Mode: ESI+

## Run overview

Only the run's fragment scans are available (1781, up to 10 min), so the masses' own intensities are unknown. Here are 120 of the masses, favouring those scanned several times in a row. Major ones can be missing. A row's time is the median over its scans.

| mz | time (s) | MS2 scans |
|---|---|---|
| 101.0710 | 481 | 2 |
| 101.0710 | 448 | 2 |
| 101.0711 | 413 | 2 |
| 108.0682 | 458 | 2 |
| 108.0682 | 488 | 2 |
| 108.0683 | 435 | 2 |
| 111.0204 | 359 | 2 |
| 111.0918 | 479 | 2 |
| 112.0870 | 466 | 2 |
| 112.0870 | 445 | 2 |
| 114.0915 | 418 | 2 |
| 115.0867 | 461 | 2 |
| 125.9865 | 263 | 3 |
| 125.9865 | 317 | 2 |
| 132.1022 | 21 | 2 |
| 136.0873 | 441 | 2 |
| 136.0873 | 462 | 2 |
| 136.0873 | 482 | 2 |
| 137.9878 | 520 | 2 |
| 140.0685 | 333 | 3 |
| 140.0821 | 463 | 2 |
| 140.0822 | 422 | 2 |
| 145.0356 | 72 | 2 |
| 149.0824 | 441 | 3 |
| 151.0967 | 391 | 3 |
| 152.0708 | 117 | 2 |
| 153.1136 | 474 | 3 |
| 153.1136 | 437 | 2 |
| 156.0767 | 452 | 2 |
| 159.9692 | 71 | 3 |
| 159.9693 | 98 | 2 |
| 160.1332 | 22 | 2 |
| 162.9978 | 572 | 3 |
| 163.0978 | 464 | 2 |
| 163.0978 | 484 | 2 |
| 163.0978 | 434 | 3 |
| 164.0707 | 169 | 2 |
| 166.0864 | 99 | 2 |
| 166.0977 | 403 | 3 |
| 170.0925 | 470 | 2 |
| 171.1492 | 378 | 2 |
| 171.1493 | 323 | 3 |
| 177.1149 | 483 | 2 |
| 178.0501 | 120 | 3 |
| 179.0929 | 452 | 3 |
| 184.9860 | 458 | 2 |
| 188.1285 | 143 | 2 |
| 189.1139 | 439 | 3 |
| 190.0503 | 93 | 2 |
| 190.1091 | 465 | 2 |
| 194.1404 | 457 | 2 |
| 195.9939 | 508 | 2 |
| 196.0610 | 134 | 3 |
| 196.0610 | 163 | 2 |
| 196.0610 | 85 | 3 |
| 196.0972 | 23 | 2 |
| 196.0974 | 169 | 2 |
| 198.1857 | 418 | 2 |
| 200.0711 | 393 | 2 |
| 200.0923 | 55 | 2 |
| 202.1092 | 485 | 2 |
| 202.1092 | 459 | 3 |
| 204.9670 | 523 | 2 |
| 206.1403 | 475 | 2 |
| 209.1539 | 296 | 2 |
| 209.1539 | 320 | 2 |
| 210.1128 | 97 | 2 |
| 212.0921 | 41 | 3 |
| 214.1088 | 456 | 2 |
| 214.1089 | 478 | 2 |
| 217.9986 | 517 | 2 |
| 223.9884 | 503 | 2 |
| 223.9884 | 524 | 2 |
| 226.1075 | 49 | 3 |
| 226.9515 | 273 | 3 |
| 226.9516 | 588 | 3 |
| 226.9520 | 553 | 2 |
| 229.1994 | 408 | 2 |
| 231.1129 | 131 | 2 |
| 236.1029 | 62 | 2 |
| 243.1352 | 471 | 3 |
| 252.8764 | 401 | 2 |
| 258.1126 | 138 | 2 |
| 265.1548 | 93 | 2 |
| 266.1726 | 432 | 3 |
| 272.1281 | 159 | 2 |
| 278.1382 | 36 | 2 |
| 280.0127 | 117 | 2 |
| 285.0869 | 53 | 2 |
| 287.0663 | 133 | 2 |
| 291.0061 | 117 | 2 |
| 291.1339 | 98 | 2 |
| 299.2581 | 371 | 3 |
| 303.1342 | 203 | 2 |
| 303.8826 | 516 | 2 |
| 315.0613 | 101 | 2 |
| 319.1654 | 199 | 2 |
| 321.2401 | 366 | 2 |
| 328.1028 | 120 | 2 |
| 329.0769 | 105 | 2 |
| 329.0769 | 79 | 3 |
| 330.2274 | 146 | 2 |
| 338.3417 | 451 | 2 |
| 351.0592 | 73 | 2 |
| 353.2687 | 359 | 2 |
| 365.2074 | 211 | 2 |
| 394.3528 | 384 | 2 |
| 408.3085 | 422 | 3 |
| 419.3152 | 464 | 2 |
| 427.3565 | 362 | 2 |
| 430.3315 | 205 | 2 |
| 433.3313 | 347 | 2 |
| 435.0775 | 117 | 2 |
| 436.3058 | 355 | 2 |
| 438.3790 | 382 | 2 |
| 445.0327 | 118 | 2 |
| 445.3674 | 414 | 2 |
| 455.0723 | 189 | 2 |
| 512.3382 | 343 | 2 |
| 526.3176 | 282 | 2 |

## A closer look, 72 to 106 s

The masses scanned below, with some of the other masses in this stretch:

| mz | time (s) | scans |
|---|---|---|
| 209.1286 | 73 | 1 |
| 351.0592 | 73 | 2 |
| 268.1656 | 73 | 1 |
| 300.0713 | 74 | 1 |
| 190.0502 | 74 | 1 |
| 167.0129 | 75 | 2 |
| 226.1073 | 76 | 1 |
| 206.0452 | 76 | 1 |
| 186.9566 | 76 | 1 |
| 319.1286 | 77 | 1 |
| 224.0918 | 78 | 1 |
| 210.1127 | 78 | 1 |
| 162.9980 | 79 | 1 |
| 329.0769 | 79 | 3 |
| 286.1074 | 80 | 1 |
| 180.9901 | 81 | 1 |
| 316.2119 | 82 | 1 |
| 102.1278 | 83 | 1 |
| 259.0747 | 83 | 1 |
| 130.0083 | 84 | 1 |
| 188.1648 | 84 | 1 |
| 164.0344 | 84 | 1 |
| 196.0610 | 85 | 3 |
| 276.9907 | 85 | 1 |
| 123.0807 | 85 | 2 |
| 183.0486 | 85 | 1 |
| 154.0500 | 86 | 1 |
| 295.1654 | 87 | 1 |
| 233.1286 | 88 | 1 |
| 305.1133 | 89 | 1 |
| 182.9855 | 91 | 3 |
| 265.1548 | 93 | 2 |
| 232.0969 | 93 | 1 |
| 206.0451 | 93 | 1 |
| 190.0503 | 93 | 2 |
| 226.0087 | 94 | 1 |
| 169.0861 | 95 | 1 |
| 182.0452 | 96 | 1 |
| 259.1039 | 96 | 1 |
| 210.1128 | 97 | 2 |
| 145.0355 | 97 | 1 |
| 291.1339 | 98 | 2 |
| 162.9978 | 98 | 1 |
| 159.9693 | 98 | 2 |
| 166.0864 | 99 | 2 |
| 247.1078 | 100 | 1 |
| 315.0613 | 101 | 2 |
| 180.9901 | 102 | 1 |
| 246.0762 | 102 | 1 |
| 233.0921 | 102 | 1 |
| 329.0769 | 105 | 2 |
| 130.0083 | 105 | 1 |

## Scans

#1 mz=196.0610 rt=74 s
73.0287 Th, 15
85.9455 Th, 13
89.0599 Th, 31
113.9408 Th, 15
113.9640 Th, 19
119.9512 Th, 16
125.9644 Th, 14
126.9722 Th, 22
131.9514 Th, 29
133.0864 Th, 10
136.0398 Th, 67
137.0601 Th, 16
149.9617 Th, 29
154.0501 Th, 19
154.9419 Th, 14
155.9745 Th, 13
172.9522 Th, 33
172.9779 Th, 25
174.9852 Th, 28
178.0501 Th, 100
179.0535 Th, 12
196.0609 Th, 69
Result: [M+H]+ of C9H9NO4; probably N-Acetyl Mesalazine, CC(=O)Nc1ccc(O)c(C(=O)O)c1 or a near isomer.

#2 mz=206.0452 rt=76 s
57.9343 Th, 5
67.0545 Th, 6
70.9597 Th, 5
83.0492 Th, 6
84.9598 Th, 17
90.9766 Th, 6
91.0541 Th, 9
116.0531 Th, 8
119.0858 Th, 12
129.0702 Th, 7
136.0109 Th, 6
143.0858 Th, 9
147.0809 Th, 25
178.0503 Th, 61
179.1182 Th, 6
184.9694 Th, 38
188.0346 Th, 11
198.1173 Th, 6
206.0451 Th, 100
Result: Composition C10H8NO4+; not identified further. This scan alone may not settle the call.

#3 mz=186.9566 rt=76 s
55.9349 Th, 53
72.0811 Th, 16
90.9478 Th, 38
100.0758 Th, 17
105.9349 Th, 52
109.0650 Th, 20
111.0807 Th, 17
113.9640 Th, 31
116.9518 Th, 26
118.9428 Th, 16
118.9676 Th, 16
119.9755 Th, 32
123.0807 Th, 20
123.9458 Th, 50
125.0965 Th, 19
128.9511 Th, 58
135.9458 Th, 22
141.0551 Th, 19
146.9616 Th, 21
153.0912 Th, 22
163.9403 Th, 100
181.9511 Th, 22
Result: Likely inorganic or metal-containing ion. Estimated probability 0.80.

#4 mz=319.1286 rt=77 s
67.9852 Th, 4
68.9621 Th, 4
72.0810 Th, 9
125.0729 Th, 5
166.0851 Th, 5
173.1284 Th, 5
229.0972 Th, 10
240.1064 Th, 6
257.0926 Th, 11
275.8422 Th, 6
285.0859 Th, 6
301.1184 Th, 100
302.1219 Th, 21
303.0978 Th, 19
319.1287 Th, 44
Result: Ion formula probably C16H19N2O5+. Estimated probability 0.81.
Assigned peaks:
- 72.0810 = C4H10N+
- 229.0972 = C13H13N2O2+ (C3H6O3 lost)
- 257.0926 = C14H13N2O3+ (C2H6O2 lost)
- 301.1184 = C16H17N2O4+ (H2O lost)
- 303.0978 = C15H15N2O5+ (CH4 lost)
- 319.1287 = C16H19N2O5+ (precursor)

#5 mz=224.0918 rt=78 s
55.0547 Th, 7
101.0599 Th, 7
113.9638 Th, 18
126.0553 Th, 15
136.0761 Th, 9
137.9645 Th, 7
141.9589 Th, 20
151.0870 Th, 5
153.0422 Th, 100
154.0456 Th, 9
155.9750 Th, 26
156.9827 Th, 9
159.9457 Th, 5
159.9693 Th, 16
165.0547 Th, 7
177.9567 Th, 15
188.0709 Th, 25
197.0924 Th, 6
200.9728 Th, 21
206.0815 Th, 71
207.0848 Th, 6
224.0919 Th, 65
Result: Likely formula C11H13NO4 ([M+H]+, ion C11H14NO4+). Estimated probability 0.78.
Assigned peaks:
- 55.0547 = C4H7+ (C7H7NO4 lost)
- 101.0599 = C5H9O2+ (C6H5NO2 lost)
- 126.0553 = C6H8NO2+ (C5H6O2 lost)
- 136.0761 = C8H10NO+ (C3H4O3 lost)
- 153.0422 = C7H7NO3+•
- 165.0547 = C9H9O3+ (C2H5NO lost)
- 188.0709 = C11H10NO2+ (2 H2O lost)
- 206.0815 = C11H12NO3+ (H2O lost)
- 224.0919 = C11H14NO4+ (precursor)

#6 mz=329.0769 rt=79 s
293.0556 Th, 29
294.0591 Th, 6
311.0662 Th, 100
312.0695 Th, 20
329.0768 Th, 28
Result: Likely formula C16H12N2O6 ([M+H]+, ion C16H13N2O6+). Estimated probability 0.94.
Candidates for C16H12N2O6 [M+H]+, with the chance of each:
- Actinocin, Cc1c2oc3c(C)ccc(C(=O)O)c3nc-2c(C(=O)O)c(N)c1=O: 0.16
- O=C(O)c1cccc(N=CC=Nc2cccc(C(=O)O)c2O)c1O: 0.10
- O=C(O)c1cc(N=CC=Nc2ccc(O)c(C(=O)O)c2)ccc1O: 0.05
- O=C(O)c1ccc(N=CC=Nc2ccc(C(=O)O)c(O)c2)cc1O: 0.04
- none of these: 0.65
Assigned peaks:
- 293.0556 = C16H9N2O4+ (2 H2O lost)
- 311.0662 = C16H11N2O5+ (H2O lost)
- 329.0768 = C16H13N2O6+ (precursor)

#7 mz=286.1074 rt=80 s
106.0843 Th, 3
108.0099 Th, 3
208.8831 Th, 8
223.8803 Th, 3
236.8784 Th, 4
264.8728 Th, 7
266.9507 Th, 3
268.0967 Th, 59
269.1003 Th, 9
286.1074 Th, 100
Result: Tentatively Coumarin 343, O=C(O)c1cc2cc3c4c(c2oc1=O)CCCN4CCC3 (C16H15NO4, [M+H]+). Estimated probability 0.53.
Candidates for C16H15NO4 [M+H]+, with the chance of each:
- Coumarin 343, O=C(O)c1cc2cc3c4c(c2oc1=O)CCCN4CCC3: 0.53
- none of these: 0.47
Assigned peaks:
- 268.0967 = C16H14NO3+ (H2O lost)
- 286.1074 = C16H16NO4+ (precursor)

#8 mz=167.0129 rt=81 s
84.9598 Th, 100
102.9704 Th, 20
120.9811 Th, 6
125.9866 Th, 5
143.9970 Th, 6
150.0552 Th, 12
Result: Likely inorganic or metal-containing ion. Estimated probability 0.80.

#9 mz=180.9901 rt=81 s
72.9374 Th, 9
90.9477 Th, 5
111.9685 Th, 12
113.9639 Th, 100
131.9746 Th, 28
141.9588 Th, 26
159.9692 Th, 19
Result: Likely inorganic or metal-containing ion. Estimated probability 0.80.

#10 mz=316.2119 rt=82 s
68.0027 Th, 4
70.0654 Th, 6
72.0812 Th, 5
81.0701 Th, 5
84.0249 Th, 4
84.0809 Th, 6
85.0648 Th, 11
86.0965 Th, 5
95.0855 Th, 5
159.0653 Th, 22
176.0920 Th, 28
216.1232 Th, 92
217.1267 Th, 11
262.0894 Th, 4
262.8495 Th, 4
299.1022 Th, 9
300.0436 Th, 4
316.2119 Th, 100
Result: Tentatively COC(=O)CCC(=O)OCCN1C(C)(C)CC(O)CC1(C)C (C16H29NO5, [M+H]+). Estimated probability 0.61.
Candidates for C16H29NO5 [M+H]+, with the chance of each:
- COC(=O)CCC(=O)OCCN1C(C)(C)CC(O)CC1(C)C: 0.61
- C=C(CC(=O)OC)OOCCN1C(C)(C)CC(O)CC1(C)C: 0.06
- COC(=O)CCC(=O)OCCN1C(C)(C)CCC(O)C1(C)C: 0.03
- none of these: 0.30
Assigned peaks:
- 70.0654 = C4H8N+
- 72.0812 = C4H10N+
- 81.0701 = C6H9+
- 84.0809 = C5H10N+
- 85.0648 = C5H9O+
- 86.0965 = C5H12N+
- 95.0855 = C7H11+
- 159.0653 = C7H11O4+ (C9H19NO lost)
- 176.0920 = C7H14NO4+ (C9H16O lost)
- 216.1232 = C10H18NO4+ (C6H12O lost)
- 316.2119 = C16H30NO5+ (precursor)

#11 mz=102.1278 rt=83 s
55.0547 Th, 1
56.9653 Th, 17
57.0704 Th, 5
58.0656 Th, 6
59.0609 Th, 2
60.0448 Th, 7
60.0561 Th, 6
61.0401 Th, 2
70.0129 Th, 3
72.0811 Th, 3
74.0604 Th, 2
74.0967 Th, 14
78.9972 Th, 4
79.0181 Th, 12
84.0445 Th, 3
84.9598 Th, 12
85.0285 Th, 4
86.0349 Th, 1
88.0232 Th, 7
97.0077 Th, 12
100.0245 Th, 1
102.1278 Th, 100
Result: Likely formula C6H15N ([M+H]+, ion C6H16N+).

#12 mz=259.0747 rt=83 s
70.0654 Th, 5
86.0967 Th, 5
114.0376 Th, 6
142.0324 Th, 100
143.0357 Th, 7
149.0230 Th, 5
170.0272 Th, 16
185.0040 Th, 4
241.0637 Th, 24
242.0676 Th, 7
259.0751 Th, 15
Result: Likely formula C10H14N2O4S ([M+H]+, ion C10H15N2O4S+). Estimated probability 0.94. Likely class: Carboxylic acids and derivatives.
Assigned peaks:
- 70.0654 = C4H8N+ (C6H7NO4S lost)
- 86.0967 = C5H12N+ (C5H3NO4S lost)
- 114.0376 = C5H8NS+ (C5H7NO4 lost)
- 142.0324 = C6H8NOS+ (C4H7NO3 lost)
- 149.0230 = C8H5O3+
- 170.0272 = C7H8NO2S+ (C3H7NO2 lost)
- 241.0637 = C10H13N2O3S+ (H2O lost)
- 259.0751 = C10H15N2O4S+ (precursor)

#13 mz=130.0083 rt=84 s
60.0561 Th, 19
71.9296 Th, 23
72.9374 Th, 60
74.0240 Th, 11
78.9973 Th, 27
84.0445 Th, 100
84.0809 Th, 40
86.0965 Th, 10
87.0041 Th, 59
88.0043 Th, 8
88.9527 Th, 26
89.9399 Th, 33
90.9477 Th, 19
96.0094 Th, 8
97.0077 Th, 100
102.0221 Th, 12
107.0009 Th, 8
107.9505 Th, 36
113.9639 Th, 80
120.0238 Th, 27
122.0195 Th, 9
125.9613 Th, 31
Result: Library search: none. No confident formula.

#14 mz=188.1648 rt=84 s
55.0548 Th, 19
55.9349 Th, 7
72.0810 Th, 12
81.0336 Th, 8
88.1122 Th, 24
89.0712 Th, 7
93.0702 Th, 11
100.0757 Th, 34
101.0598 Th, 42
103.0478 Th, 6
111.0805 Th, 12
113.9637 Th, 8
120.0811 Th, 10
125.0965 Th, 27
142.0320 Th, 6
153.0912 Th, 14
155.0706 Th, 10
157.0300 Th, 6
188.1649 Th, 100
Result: Likely formula C10H21NO2 ([M+H]+, ion C10H22NO2+). Estimated probability 0.92.
Assigned peaks:
- 55.0548 = C4H7+ (C6H15NO2 lost)
- 72.0810 = C4H10N+ (C6H12O2 lost)
- 81.0336 = C5H5O+
- 88.1122 = C5H14N+ (C5H8O2 lost)
- 93.0702 = C7H9+
- 100.0757 = C5H10NO+ (C5H12O lost)
- 101.0598 = C5H9O2+ (C5H13N lost)
- 111.0805 = C7H11O+
- 125.0965 = C8H13O+
- 188.1649 = C10H22NO2+ (precursor)

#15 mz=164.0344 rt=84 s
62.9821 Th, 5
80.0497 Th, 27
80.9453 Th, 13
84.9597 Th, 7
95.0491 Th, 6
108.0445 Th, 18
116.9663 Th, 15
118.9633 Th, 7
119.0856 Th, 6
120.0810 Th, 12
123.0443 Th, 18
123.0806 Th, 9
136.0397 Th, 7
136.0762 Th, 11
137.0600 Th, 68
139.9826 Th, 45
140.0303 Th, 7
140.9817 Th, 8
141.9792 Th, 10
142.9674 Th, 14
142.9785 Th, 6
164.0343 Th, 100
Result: Ion formula probably C8H6NO3+. Much of the strong signal is not assigned to this ion.

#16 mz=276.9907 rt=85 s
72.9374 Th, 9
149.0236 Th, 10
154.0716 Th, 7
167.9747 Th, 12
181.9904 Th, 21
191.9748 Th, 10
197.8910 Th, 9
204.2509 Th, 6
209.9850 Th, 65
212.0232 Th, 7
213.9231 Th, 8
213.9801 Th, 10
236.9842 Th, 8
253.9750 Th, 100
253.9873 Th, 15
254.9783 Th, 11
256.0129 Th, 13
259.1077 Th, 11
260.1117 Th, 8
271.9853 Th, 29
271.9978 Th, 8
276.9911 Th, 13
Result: Likely inorganic or metal-containing ion. Estimated probability 0.65.

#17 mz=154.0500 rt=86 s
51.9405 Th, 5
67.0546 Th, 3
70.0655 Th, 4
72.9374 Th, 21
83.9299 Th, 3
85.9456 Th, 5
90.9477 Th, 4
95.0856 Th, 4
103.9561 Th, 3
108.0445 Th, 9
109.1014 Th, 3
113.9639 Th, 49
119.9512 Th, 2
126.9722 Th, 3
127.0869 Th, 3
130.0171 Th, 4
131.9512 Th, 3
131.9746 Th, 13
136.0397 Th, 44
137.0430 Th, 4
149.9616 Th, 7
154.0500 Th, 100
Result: Likely formula C7H7NO3 ([M+H]+, ion C7H8NO3+).

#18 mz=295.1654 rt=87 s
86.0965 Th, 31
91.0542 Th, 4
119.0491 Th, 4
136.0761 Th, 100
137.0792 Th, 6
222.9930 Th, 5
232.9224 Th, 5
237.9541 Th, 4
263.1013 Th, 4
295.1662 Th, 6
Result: [M+H]+ of C15H22N2O4; probably H-Tyr-Leu-OH, CC(C)CC(NC(=O)C(N)Cc1ccc(O)cc1)C(=O)O or a near isomer. Estimated probability 0.89. Likely class: Carboxylic acids and derivatives. This scan alone may not settle the call.
Candidates for C15H22N2O4 [M+H]+, with the chance of each:
- H-Tyr-Leu-OH, CC(C)CC(NC(=O)C(N)Cc1ccc(O)cc1)C(=O)O: 0.36
- H-Tyr-Ile-OH, CCC(C)C(NC(=O)C(N)Cc1ccc(O)cc1)C(=O)O: 0.08
- none of these: 0.56
Assigned peaks:
- 86.0965 = C5H12N+
- 91.0542 = C7H7+
- 119.0491 = C8H7O+ (C7H16N2O3 lost)
- 136.0761 = C8H10NO+ (C7H13NO3 lost)
- 295.1662 = C15H23N2O4+ (precursor)

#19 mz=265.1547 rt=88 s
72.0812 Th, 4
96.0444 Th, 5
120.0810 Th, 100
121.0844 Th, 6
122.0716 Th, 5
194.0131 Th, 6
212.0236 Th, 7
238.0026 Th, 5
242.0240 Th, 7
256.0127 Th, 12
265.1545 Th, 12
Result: [M+H]+ of C14H20N2O3; probably Phenylalanylvaline, CC(C)C(NC(=O)C(N)Cc1ccccc1)C(=O)O or a near isomer. Estimated probability 0.75. Likely class: Carboxylic acids and derivatives. This scan alone may not settle the call.
Assigned peaks:
- 72.0812 = C4H10N+ (C10H11NO3 lost)
- 96.0444 = C5H6NO+ (C9H15NO2 lost)
- 120.0810 = C8H10N+ (C6H11NO3 lost)
- 265.1545 = C14H21N2O3+ (precursor)

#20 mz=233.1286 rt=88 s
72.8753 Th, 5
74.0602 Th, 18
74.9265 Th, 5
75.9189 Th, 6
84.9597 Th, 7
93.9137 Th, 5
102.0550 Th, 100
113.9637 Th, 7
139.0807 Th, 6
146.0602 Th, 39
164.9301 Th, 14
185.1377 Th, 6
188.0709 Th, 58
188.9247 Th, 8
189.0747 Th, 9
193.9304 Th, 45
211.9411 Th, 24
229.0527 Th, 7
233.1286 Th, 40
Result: Likely 2-(dimethylamino)-3-(1H-indol-3-yl)propanoic acid, CN(C)C(Cc1c[nH]c2ccccc12)C(=O)O (C13H16N2O2, [M+H]+). Estimated probability 0.73. Likely class: Indoles and derivatives. This scan alone may not settle the call.
Candidates for C13H16N2O2 [M+H]+, with the chance of each:
- 2-(dimethylamino)-3-(1H-indol-3-yl)propanoic acid, CN(C)C(Cc1c[nH]c2ccccc12)C(=O)O: 0.73
- none of these: 0.27
Assigned peaks:
- 74.0602 = C3H8NO+ (C10H9NO lost)
- 102.0550 = C4H8NO2+ (piece *C(C(=O)O)N(C)C)
- 146.0602 = C9H8NO+ (C4H9NO lost)
- 188.0709 = C11H10NO2+ (C2H7N lost)
- 233.1286 = C13H17N2O2+ (precursor)

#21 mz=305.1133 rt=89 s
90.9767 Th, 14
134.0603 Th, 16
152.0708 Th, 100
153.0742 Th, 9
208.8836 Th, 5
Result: Ion formula probably C15H17N2O5+. Estimated probability 0.61.
Candidates for C15H16N2O5 [M+H]+, with the chance of each:
- Cc1ncc(CO)c(CNc2cc(C(=O)O)ccc2O)c1O (in silico): 0.10
- none of these: 0.90
Assigned peaks:
- 134.0603 = C8H8NO+ (C7H9NO4 lost)
- 152.0708 = C8H10NO2+ (C7H7NO3 lost)

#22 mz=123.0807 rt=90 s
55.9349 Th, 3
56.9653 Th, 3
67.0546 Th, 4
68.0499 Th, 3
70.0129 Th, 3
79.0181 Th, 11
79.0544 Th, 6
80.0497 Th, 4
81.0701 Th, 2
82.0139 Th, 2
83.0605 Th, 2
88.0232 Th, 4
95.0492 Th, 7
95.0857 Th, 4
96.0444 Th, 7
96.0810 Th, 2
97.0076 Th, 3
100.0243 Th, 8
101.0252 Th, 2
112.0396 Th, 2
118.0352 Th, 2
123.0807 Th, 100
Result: Likely formula C8H10O ([M+H]+, ion C8H11O+).

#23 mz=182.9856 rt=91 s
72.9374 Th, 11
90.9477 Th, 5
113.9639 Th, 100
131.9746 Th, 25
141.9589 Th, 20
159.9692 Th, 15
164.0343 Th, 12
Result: Likely inorganic or metal-containing ion. Estimated probability 0.80.

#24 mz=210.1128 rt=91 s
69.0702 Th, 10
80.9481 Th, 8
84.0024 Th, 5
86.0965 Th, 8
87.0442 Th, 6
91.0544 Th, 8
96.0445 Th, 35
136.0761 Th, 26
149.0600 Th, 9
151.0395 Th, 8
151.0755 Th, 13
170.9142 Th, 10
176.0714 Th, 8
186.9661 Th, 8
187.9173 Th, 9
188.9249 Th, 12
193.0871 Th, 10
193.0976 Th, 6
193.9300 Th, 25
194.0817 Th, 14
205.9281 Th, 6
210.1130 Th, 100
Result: Likely formula C11H15NO3 ([M+H]+, ion C11H16NO3+). Estimated probability 0.86.
Assigned peaks:
- 69.0702 = C5H9+ (C6H7NO3 lost)
- 86.0965 = C5H12N+ (C6H4O3 lost)
- 87.0442 = C4H7O2+ (C7H9NO lost)
- 91.0544 = C7H7+ (C4H9NO3 lost)
- 96.0445 = C5H6NO+ (C6H10O2 lost)
- 136.0761 = C8H10NO+ (C3H6O2 lost)
- 149.0600 = C9H9O2+ (C2H7NO lost)
- 151.0395 = C8H7O3+ (C3H9N lost)
- 151.0755 = C9H11O2+ (C2H5NO lost)
- 176.0714 = C10H10NO2+
- 193.0871 = C11H13O3+ (NH3 lost)
- 194.0817 = C10H12NO3+ (CH4 lost)
- 210.1130 = C11H16NO3+ (precursor)

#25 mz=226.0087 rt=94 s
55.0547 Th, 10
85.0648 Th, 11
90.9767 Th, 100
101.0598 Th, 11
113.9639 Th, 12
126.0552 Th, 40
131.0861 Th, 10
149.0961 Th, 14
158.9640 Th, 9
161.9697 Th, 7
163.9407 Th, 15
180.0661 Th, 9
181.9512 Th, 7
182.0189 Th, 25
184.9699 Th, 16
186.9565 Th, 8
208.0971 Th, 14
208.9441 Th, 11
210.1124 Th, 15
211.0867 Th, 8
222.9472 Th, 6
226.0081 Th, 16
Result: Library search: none. No confident formula. Neutral losses: CO2 to 182.0189.

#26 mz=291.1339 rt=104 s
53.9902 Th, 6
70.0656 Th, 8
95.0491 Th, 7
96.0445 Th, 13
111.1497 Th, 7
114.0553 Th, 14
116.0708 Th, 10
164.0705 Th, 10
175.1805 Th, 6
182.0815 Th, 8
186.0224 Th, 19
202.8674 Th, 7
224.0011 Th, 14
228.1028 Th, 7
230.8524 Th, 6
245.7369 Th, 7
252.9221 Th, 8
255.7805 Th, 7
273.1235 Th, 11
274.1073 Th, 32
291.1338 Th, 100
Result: Composition C15H19N2O4+; not identified further. Estimated probability 0.94.
Assigned peaks:
- 70.0656 = C4H8N+
- 95.0491 = C6H7O+ (C9H12N2O3 lost)
- 96.0445 = C5H6NO+ (C10H13NO3 lost)
- 114.0553 = C5H8NO2+ (C10H11NO2 lost)
- 116.0708 = C5H10NO2+ (C10H9NO2 lost)
- 164.0705 = C9H10NO2+ (C6H9NO2 lost)
- 182.0815 = C9H12NO3+ (C6H7NO lost)
- 228.1028 = C14H14NO2+ (CH5NO2 lost)
- 273.1235 = C15H17N2O3+ (H2O lost)
- 274.1073 = C15H16NO4+ (NH3 lost)
- 291.1338 = C15H19N2O4+ (precursor)

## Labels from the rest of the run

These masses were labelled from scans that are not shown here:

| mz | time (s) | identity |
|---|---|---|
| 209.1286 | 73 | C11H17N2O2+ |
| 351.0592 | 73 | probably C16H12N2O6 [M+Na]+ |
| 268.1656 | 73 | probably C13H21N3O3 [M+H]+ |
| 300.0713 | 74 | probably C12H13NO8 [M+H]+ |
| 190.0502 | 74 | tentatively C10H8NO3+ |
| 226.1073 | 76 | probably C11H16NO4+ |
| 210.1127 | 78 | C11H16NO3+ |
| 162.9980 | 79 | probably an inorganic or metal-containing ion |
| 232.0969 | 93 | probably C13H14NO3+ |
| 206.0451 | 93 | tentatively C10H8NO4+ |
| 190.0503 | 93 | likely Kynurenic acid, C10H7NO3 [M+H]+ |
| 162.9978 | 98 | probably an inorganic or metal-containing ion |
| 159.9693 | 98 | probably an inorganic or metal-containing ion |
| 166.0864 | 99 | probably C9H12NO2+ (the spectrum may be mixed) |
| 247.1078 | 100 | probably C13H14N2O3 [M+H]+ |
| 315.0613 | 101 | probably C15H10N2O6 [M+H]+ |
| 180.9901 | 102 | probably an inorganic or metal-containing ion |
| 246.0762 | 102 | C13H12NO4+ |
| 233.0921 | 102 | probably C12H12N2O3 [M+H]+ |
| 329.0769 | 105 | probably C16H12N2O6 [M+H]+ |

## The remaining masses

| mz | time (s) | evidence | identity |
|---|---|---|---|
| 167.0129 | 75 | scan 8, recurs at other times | probably an inorganic or metal-containing ion (perhaps background, or a peak's tail) |
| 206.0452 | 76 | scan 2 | probably C10H8NO4+ |
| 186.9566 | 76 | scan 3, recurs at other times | probably an inorganic or metal-containing ion (perhaps background, or a peak's tail) |
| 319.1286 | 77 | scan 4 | tentatively C16H19N2O5+ |
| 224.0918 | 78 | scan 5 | probably C11H13NO4 [M+H]+ |
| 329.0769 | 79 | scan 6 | probably C16H12N2O6 [M+H]+ |
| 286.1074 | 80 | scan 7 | tentatively Coumarin 343, C16H15NO4 [M+H]+, usually a lab contaminant |
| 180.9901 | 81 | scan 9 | probably an inorganic or metal-containing ion |
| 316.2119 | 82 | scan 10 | tentatively COC(=O)CCC(=O)OCCN1C(C)(C)CC(O)CC1(C)C, C16H29NO5 [M+H]+, usually a lab contaminant |
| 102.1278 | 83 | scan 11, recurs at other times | probably C6H15N [M+H]+ (perhaps background, or a peak's tail) |
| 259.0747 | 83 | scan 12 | probably C10H14N2O4S [M+H]+ |
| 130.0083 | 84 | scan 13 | unlabelled |
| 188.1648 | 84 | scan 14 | probably C10H21NO2 [M+H]+ |
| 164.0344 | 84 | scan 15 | tentatively C8H6NO3+ (the spectrum may be mixed) |
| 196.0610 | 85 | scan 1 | likely N-Acetyl Mesalazine or an isomer, C9H9NO4 [M+H]+ |
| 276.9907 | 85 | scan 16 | probably an inorganic or metal-containing ion |
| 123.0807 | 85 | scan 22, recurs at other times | probably C8H10O [M+H]+ (perhaps background, or a peak's tail) |
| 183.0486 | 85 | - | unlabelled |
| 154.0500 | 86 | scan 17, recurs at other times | probably C7H7NO3 [M+H]+ (perhaps background, or a peak's tail) |
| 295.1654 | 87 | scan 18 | likely H-Tyr-Leu-OH or an isomer, C15H22N2O4 [M+H]+ |
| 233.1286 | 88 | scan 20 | likely 2-(dimethylamino)-3-(1H-indol-3-yl)propanoic acid, C13H16N2O2 [M+H]+ |
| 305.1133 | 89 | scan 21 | tentatively C15H17N2O5+ |
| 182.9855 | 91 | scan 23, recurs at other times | probably an inorganic or metal-containing ion (perhaps background, or a peak's tail) |
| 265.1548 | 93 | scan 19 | likely Phenylalanylvaline or an isomer, C14H20N2O3 [M+H]+ |
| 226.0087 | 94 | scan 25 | unlabelled |
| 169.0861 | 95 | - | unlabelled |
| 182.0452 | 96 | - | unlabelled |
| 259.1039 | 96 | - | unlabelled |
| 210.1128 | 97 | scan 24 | probably C11H15NO3 [M+H]+ |
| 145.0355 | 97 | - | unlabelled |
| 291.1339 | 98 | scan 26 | C15H19N2O4+ |
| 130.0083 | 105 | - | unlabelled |